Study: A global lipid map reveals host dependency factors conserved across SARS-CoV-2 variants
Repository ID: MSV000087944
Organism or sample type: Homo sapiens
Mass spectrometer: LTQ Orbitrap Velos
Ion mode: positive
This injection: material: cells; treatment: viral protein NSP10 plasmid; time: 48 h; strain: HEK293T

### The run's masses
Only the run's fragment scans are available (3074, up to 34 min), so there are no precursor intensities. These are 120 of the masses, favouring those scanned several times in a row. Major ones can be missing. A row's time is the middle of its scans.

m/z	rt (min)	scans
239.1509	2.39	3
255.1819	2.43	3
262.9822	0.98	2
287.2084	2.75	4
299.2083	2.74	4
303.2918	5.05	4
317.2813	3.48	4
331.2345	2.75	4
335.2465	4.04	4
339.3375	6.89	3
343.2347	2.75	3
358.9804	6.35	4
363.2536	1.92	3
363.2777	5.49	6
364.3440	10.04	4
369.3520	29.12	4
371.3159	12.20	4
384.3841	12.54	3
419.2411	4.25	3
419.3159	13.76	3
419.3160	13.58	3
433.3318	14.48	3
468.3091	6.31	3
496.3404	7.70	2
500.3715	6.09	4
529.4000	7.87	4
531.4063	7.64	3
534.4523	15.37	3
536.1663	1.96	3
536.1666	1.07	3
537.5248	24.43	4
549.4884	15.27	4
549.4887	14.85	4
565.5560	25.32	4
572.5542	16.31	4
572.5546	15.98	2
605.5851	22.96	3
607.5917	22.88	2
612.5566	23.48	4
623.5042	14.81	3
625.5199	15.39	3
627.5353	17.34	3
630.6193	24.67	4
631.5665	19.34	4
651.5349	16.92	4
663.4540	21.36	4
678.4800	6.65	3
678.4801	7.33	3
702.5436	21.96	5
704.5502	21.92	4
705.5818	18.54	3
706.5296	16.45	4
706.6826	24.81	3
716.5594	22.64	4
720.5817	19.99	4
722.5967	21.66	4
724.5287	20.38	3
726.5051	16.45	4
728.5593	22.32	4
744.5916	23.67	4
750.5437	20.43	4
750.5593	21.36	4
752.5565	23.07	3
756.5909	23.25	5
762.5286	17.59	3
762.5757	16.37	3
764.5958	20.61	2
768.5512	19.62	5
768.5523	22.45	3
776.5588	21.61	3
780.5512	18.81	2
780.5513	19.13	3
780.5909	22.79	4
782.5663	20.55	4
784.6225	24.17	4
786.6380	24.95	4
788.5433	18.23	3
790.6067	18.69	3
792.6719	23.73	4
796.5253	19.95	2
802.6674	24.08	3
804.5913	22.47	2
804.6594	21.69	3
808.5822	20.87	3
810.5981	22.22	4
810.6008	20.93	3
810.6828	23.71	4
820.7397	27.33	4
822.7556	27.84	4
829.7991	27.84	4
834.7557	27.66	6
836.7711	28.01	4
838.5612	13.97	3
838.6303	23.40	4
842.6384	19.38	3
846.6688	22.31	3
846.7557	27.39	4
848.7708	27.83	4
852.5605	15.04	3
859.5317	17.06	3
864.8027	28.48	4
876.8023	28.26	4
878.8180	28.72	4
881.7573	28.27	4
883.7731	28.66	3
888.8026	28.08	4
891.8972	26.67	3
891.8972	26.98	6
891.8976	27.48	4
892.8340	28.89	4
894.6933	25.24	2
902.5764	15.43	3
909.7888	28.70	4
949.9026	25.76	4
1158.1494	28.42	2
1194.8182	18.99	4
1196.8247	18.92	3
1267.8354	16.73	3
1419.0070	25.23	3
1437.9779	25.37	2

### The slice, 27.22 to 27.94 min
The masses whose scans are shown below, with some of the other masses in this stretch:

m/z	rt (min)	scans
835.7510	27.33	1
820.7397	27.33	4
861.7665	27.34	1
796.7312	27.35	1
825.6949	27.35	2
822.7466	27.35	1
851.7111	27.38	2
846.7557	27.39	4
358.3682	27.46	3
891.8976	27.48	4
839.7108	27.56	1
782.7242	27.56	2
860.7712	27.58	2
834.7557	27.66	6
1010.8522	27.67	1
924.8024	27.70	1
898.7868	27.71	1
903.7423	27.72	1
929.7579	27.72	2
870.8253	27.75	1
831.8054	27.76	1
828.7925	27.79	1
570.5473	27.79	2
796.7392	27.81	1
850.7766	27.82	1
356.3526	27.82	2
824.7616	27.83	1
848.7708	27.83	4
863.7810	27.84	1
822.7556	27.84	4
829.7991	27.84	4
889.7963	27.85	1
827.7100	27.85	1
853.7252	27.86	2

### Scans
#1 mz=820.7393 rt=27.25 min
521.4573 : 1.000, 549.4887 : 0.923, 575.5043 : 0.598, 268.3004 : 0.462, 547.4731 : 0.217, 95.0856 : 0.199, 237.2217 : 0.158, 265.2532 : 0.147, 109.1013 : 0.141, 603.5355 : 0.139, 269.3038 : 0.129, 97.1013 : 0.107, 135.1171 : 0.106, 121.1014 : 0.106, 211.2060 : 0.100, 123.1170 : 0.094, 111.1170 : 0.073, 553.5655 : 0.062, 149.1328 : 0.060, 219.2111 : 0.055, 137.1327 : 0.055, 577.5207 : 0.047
Composition C51H98NO6+; not identified further.
Peak formulas, by exact mass: 95.0856: C7H11+; 97.1013: C7H13+; 109.1013: C8H13+; 111.1170: C8H15+; 121.1014: C9H13+; 123.1170: C9H15+; 135.1171: C10H15+; 137.1327: C10H17+; 149.1328: C11H17+; 211.2060: C14H27O+; 219.2111: C16H27+; 237.2217: C16H29O+; 265.2532: C18H33O+; 268.3004: C18H38N+; 521.4573: C33H61O4+; 547.4731: C35H63O4+; 549.4887: C35H65O4+; 575.5043: C37H67O4+; 577.5207: C37H69O4+; 603.5355: C39H71O4+

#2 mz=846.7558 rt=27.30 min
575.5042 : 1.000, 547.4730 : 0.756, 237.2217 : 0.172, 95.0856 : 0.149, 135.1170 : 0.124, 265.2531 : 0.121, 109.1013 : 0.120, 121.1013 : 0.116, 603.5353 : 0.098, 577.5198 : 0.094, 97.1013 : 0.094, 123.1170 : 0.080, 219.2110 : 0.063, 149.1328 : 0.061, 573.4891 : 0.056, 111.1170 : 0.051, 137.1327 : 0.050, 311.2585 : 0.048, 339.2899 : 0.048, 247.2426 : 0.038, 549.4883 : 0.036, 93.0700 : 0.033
Lipid: TG 50:3 (C53H96O6, [M+NH4]+).
Peak formulas, by exact mass: 95.0856: C7H11+; 97.1013: C7H13+; 109.1013: C8H13+; 111.1170: C8H15+; 121.1013: C9H13+; 123.1170: C9H15+; 135.1170: C10H15+; 137.1327: C10H17+; 149.1328: C11H17+; 219.2110: C16H27+; 237.2217: C16H29O+; 265.2531: C18H33O+; 311.2585: C19H35O3+; 339.2899: C21H39O3+; 547.4730: C35H63O4+; 573.4891: C37H65O4+; 575.5042: C37H67O4+; 577.5198: C37H69O4+; 603.5353: C39H71O4+

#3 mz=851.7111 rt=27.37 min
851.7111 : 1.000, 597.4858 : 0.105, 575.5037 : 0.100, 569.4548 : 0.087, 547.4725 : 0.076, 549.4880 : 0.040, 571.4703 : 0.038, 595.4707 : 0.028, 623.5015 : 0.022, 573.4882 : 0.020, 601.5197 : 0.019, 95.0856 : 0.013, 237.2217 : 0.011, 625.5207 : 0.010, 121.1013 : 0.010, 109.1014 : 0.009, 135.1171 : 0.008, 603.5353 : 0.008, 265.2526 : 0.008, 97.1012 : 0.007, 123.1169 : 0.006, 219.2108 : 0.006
Comes out with scan 2, and the two masses fit one molecule, C53H96O6, as [M+NH4]+ there and [M+Na]+ here. So this ion is probably C53H96NaO6+.
Peak formulas, by exact mass: 95.0856: C7H11+; 97.1012: C7H13+; 109.1014: C8H13+; 121.1013: C9H13+; 123.1169: C9H15+; 135.1171: C10H15+; 219.2108: C16H27+; 237.2217: C16H29O+; 265.2526: C18H33O+; 569.4548: C35H62NaO4+; 571.4703: C35H64NaO4+; 595.4707: C37H64NaO4+; 597.4858: C37H66NaO4+; 623.5015: C39H68NaO4+; 625.5207: C41H69O4+; 851.7111: C53H96NaO6+ precursor

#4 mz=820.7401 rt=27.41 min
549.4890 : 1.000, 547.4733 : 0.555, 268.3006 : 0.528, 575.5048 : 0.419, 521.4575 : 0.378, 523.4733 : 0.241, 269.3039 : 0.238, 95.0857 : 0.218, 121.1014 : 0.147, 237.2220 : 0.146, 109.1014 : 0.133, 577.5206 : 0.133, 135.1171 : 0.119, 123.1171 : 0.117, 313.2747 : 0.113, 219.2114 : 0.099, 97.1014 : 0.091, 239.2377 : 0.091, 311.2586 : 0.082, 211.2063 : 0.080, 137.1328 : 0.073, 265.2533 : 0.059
Composition C51H98NO6+; not identified further.
Peak formulas, by exact mass: 95.0857: C7H11+; 97.1014: C7H13+; 109.1014: C8H13+; 121.1014: C9H13+; 123.1171: C9H15+; 135.1171: C10H15+; 137.1328: C10H17+; 211.2063: C14H27O+; 219.2114: C16H27+; 237.2220: C16H29O+; 239.2377: C16H31O+; 265.2533: C18H33O+; 268.3006: C18H38N+; 311.2586: C19H35O3+; 313.2747: C19H37O3+; 521.4575: C33H61O4+; 523.4733: C33H63O4+; 547.4733: C35H63O4+; 549.4890: C35H65O4+; 575.5048: C37H67O4+; 577.5206: C37H69O4+

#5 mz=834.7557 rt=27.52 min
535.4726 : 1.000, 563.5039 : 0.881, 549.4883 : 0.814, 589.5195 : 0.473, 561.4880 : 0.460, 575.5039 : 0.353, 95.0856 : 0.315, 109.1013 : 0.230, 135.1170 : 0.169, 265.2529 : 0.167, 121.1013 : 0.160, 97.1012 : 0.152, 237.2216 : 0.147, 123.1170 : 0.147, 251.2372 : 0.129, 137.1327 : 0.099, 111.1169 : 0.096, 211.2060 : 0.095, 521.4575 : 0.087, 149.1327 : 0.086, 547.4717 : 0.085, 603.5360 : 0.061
triacylglycerol; TG 49:2; C52H96O6; [M+NH4]+.
Peak formulas, by exact mass: 95.0856: C7H11+; 97.1012: C7H13+; 109.1013: C8H13+; 111.1169: C8H15+; 121.1013: C9H13+; 123.1170: C9H15+; 135.1170: C10H15+; 137.1327: C10H17+; 149.1327: C11H17+; 211.2060: C14H27O+; 237.2216: C16H29O+; 251.2372: C17H31O+; 265.2529: C18H33O+; 521.4575: C33H61O4+; 535.4726: C34H63O4+; 547.4717: C35H63O4+; 549.4883: C35H65O4+; 561.4880: C36H65O4+; 563.5039: C36H67O4+; 575.5039: C37H67O4+; 589.5195: C38H69O4+; 603.5360: C39H71O4+

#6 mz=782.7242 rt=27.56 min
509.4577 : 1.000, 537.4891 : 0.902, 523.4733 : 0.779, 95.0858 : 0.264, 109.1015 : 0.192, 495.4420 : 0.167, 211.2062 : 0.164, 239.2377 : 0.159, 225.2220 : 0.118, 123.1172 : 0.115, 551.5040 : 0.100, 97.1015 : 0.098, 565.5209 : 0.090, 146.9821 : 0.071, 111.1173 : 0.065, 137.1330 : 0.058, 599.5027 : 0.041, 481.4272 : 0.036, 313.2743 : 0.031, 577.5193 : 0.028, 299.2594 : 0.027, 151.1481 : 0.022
Level 3: TG 45:0 | C48H92O6 | [M+NH4]+.
Peak formulas, by exact mass: 95.0858: C7H11+; 97.1015: C7H13+; 109.1015: C8H13+; 111.1173: C8H15+; 123.1172: C9H15+; 137.1330: C10H17+; 211.2062: C14H27O+; 225.2220: C15H29O+; 239.2377: C16H31O+; 495.4420: C31H59O4+; 509.4577: C32H61O4+; 523.4733: C33H63O4+; 537.4891: C34H65O4+; 551.5040: C35H67O4+; 565.5209: C36H69O4+

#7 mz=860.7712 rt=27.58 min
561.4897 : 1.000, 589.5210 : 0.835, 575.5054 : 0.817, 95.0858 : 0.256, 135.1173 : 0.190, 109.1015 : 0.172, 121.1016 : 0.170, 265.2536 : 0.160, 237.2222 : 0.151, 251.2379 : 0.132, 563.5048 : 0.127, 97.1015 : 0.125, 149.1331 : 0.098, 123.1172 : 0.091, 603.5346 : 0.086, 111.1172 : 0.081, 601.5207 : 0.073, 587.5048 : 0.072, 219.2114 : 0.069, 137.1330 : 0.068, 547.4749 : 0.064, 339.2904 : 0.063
[M+NH4]+ of TG 51:3, C54H98O6 (rule-based lipid annotation). Sum composition; the individual chains are not resolved.
Peak formulas, by exact mass: 95.0858: C7H11+; 97.1015: C7H13+; 109.1015: C8H13+; 111.1172: C8H15+; 121.1016: C9H13+; 123.1172: C9H15+; 135.1173: C10H15+; 137.1330: C10H17+; 149.1331: C11H17+; 219.2114: C16H27+; 237.2222: C16H29O+; 251.2379: C17H31O+; 265.2536: C18H33O+; 339.2904: C21H39O3+; 561.4897: C36H65O4+; 563.5048: C36H67O4+; 575.5054: C37H67O4+; 587.5048: C38H67O4+; 589.5210: C38H69O4+; 601.5207: C39H69O4+; 603.5346: C39H71O4+

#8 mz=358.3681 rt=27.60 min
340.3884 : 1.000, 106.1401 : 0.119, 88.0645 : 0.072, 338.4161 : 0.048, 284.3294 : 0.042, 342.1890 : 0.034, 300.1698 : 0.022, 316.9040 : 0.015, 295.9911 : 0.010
Tentative composition C22H48NO2+. Some main peaks are unassigned, so the spectrum may be mixed.

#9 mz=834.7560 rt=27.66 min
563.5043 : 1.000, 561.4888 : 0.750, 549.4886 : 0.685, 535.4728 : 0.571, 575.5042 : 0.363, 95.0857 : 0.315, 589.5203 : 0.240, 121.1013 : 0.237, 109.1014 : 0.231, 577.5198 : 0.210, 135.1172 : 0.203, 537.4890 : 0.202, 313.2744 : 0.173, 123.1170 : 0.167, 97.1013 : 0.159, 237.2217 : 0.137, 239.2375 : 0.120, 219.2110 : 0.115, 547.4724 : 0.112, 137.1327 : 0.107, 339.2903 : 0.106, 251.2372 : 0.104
[M+NH4]+ of TG 49:2, C52H96O6 (rule-based lipid annotation).
Peak formulas, by exact mass: 95.0857: C7H11+; 97.1013: C7H13+; 109.1014: C8H13+; 121.1013: C9H13+; 123.1170: C9H15+; 135.1172: C10H15+; 137.1327: C10H17+; 219.2110: C16H27+; 237.2217: C16H29O+; 239.2375: C16H31O+; 251.2372: C17H31O+; 313.2744: C19H37O3+; 339.2903: C21H39O3+; 535.4728: C34H63O4+; 537.4890: C34H65O4+; 547.4724: C35H63O4+; 549.4886: C35H65O4+; 561.4888: C36H65O4+; 563.5043: C36H67O4+; 575.5042: C37H67O4+; 577.5198: C37H69O4+; 589.5203: C38H69O4+

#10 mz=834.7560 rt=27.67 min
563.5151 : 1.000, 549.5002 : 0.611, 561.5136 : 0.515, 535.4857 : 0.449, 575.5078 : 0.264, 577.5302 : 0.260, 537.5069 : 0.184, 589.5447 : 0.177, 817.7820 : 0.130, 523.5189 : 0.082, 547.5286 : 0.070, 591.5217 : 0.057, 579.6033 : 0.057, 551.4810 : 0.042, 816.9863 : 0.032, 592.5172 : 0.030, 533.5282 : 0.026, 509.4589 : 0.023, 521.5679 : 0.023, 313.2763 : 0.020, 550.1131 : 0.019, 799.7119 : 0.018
Tentative composition C52H100NO6+. A better scan would help confirm this.

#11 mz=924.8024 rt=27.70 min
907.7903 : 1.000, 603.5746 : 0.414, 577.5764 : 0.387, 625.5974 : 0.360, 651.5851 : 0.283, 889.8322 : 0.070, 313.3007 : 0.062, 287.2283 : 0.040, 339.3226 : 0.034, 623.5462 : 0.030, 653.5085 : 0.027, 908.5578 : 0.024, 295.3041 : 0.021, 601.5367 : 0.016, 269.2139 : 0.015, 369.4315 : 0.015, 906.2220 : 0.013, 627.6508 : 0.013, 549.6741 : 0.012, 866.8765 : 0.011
Composition C59H106NO6+; not identified further. A better scan would help confirm this.

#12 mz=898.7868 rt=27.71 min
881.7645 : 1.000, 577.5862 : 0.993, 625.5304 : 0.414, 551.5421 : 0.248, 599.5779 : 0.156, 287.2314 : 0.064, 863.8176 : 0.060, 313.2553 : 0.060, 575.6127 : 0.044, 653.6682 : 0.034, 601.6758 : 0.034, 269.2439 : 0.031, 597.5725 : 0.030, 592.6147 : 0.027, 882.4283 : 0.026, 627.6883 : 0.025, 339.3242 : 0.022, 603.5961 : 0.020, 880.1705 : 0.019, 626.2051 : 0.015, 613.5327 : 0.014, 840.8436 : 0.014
Composition C57H104NO6+; not identified further.

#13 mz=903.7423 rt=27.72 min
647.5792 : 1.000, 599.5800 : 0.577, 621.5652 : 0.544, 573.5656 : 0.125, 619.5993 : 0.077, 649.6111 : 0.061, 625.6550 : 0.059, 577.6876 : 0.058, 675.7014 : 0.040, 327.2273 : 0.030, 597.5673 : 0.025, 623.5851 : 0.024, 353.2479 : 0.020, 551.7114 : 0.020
Composition C57H100NaO6+; not identified further. A better scan would help confirm this.

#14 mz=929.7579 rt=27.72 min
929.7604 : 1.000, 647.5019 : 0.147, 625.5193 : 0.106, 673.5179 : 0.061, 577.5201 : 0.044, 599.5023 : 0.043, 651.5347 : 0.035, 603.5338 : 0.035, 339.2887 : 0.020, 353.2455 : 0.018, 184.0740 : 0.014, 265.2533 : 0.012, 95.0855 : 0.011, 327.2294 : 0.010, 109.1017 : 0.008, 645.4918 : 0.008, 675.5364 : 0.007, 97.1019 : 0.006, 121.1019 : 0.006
Tentative composition C59H102NaO6+.
Peak formulas, by exact mass: 95.0855: C7H11+; 109.1017: C8H13+; 265.2533: C18H33O+; 327.2294: C20H32NaO2+; 339.2887: C21H39O3+; 353.2455: C22H34NaO2+; 577.5201: C37H69O4+; 673.5179: C43H70NaO4+; 675.5364: C45H71O4+; 929.7604: C59H102NaO6+ precursor

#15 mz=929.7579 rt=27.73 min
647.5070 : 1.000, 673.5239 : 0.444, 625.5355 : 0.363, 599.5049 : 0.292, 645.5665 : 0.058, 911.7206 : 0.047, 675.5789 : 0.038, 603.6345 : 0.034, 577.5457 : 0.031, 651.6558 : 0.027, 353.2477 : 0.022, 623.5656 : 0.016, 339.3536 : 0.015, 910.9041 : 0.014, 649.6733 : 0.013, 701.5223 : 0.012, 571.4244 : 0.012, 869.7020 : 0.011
Composition C59H102NaO6+; not identified further. A better scan would help confirm this.

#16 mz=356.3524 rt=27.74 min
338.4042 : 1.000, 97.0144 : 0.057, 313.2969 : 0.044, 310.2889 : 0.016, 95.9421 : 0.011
Composition C22H46NO2+; not identified further. Some main peaks are unassigned, so the spectrum may be mixed.

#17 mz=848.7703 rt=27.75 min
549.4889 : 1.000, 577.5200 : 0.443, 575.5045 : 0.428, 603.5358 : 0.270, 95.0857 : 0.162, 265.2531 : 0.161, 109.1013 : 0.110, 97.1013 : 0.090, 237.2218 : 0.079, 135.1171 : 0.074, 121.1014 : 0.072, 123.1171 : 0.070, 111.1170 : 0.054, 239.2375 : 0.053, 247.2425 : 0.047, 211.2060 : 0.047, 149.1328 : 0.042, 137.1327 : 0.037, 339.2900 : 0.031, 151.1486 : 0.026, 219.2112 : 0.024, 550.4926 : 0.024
Lipid: TG 50:2 (C53H98O6, [M+NH4]+).
Peak formulas, by exact mass: 95.0857: C7H11+; 97.1013: C7H13+; 109.1013: C8H13+; 111.1170: C8H15+; 121.1014: C9H13+; 123.1171: C9H15+; 135.1171: C10H15+; 149.1328: C11H17+; 211.2060: C14H27O+; 237.2218: C16H29O+; 239.2375: C16H31O+; 247.2425: C18H31+; 265.2531: C18H33O+; 549.4889: C35H65O4+; 575.5045: C37H67O4+; 577.5200: C37H69O4+; 603.5358: C39H71O4+

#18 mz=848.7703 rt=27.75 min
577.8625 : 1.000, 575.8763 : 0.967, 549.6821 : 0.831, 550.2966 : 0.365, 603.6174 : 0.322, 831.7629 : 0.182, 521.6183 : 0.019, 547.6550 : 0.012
Tentative composition C53H102NO6+. A better scan would help confirm this. Some main peaks are unassigned, so the spectrum may be mixed.

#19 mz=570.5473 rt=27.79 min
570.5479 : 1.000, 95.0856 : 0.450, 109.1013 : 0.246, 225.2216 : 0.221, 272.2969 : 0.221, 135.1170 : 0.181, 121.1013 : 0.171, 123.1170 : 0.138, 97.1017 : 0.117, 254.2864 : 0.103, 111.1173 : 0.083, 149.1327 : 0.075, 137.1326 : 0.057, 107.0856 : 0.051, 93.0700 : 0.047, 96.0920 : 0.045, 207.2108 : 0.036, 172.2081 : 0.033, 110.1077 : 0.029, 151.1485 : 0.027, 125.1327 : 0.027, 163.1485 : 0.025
Low-mass fragments fit 163.1485 C12H19+, 151.1485 C11H19+, 149.1327 C11H17+, 137.1326 C10H17+, 135.1170 C10H15+, 125.1327 C9H17+, 123.1170 C9H15+, 121.1013 C9H13+, 111.1173 C8H15+, 109.1013 C8H13+, 107.0856 C8H11+, 97.1017 C7H13+, 95.0856 C7H11+, 93.0700 C7H9+. Ranked ion formulas (unconfirmed): C35H72NO4+, score 0.30. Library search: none.

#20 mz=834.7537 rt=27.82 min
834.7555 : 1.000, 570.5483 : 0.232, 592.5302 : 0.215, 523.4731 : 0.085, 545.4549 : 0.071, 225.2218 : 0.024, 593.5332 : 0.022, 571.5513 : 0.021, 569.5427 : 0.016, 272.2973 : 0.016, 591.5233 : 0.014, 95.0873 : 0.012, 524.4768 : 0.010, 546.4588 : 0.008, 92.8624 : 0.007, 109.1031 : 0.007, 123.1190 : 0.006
Tentative composition C52H100NO6+. A better scan would help confirm this.
Peak formulas, by exact mass: 225.2218: C15H29O+; 523.4731: C33H63O4+; 570.5483: C35H72NO4+; 592.5302: C37H70NO4+; 834.7555: C52H100NO6+ precursor

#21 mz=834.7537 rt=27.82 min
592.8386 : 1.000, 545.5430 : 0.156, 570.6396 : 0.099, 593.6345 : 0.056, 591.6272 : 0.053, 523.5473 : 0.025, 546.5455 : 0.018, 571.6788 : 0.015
Tentative composition C52H100NO6+. A better scan would help confirm this. Some main peaks are unassigned, so the spectrum may be mixed.

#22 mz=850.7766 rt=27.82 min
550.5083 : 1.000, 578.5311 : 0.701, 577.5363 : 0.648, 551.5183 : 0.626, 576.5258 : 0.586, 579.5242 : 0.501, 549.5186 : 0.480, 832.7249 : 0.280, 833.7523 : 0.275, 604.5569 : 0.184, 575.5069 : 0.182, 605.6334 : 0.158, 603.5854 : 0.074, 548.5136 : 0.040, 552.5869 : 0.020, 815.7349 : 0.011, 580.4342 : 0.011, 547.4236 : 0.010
Tentative composition C53H102NO6+. The selected precursor is its M+2 isotope peak.

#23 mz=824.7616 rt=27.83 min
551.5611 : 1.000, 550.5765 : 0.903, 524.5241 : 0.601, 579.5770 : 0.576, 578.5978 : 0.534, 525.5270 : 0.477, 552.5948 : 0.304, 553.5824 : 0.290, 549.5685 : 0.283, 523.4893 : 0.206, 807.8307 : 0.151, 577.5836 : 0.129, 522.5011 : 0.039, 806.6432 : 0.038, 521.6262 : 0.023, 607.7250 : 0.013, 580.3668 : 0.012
Tentative composition C51H100NO6+. The selected precursor is its M+2 isotope peak.

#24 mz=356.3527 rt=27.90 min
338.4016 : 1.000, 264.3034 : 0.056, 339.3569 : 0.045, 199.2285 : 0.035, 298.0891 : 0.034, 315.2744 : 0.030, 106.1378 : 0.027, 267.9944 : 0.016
Composition C22H46NO2+; not identified further. Some main peaks are unassigned, so the spectrum may be mixed.

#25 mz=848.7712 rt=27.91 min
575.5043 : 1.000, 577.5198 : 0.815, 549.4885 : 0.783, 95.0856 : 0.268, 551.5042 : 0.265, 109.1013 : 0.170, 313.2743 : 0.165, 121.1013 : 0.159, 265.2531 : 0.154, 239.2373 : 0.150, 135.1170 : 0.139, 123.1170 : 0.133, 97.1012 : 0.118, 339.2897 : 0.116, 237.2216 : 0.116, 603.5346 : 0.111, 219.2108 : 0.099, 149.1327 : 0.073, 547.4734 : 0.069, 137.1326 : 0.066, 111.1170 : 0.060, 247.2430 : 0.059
[M+NH4]+ of TG 50:2, C53H98O6 (rule-based lipid annotation).
Peak formulas, by exact mass: 95.0856: C7H11+; 97.1012: C7H13+; 109.1013: C8H13+; 111.1170: C8H15+; 121.1013: C9H13+; 123.1170: C9H15+; 135.1170: C10H15+; 137.1326: C10H17+; 149.1327: C11H17+; 219.2108: C16H27+; 237.2216: C16H29O+; 239.2373: C16H31O+; 247.2430: C18H31+; 265.2531: C18H33O+; 313.2743: C19H37O3+; 339.2897: C21H39O3+; 547.4734: C35H63O4+; 549.4885: C35H65O4+; 551.5042: C35H67O4+; 575.5043: C37H67O4+; 577.5198: C37H69O4+; 603.5346: C39H71O4+

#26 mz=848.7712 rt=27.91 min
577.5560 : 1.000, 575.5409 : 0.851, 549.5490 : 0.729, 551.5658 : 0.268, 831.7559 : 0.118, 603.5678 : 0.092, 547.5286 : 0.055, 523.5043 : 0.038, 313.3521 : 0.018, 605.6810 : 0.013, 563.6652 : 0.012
Tentative composition C53H102NO6+.
Peak formulas, by exact mass: 575.5409: C38H71O3+; 577.5560: C38H73O3+

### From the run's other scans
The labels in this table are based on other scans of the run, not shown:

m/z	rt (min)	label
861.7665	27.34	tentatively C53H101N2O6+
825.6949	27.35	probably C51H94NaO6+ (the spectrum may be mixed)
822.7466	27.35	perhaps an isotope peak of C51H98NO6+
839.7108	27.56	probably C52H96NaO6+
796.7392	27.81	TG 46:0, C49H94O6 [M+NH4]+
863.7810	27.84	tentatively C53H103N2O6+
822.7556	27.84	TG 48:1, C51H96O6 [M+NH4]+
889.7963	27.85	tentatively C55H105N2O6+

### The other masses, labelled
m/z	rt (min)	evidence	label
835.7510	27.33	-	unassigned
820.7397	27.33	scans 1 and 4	C51H98NO6+
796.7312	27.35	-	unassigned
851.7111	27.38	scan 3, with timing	probably [M+Na]+ of the molecule that gives 846.7557 (TG 50:3)
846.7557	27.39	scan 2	TG 50:3, C53H96O6 [M+NH4]+
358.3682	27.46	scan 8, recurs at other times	tentatively C22H48NO2+ (the spectrum may be mixed) (perhaps background, or a peak's tail)
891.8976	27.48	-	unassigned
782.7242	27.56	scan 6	TG 45:0, C48H92O6 [M+NH4]+
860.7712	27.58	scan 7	TG 51:3, C54H98O6 [M+NH4]+
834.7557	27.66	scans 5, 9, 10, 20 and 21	TG 49:2, C52H96O6 [M+NH4]+
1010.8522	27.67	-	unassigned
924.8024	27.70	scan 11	probably C59H106NO6+
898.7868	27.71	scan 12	probably C57H104NO6+
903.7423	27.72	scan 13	probably C57H100NaO6+
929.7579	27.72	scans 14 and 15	tentatively C59H102NaO6+
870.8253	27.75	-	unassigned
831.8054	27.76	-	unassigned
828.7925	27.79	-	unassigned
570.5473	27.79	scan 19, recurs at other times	unassigned (perhaps background, or a peak's tail)
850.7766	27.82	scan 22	perhaps an isotope peak of C53H102NO6+
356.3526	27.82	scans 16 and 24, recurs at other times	probably C22H46NO2+ (the spectrum may be mixed) (perhaps background, or a peak's tail)
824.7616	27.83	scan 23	perhaps an isotope peak of C51H100NO6+
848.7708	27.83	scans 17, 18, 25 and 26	TG 50:2, C53H98O6 [M+NH4]+
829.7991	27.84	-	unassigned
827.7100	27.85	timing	probably [M+Na]+ of the molecule that gives 822.7556 (TG 48:1)
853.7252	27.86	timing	probably [M+Na]+ of the molecule that gives 848.7708 (TG 50:2)

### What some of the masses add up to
- At 27.39 min, 2 masses probably come from one molecule, TG 50:3 (C53H96O6): 846.7557 [M+NH4]+ and 851.7111 [M+Na]+.
- At 27.83 min, 2 masses probably come from one molecule, TG 50:2 (C53H98O6): 848.7708 [M+NH4]+ and 853.7252 [M+Na]+.
- At 27.84 min, 2 masses probably come from one molecule, TG 48:1 (C51H96O6): 822.7556 [M+NH4]+ and 827.7100 [M+Na]+.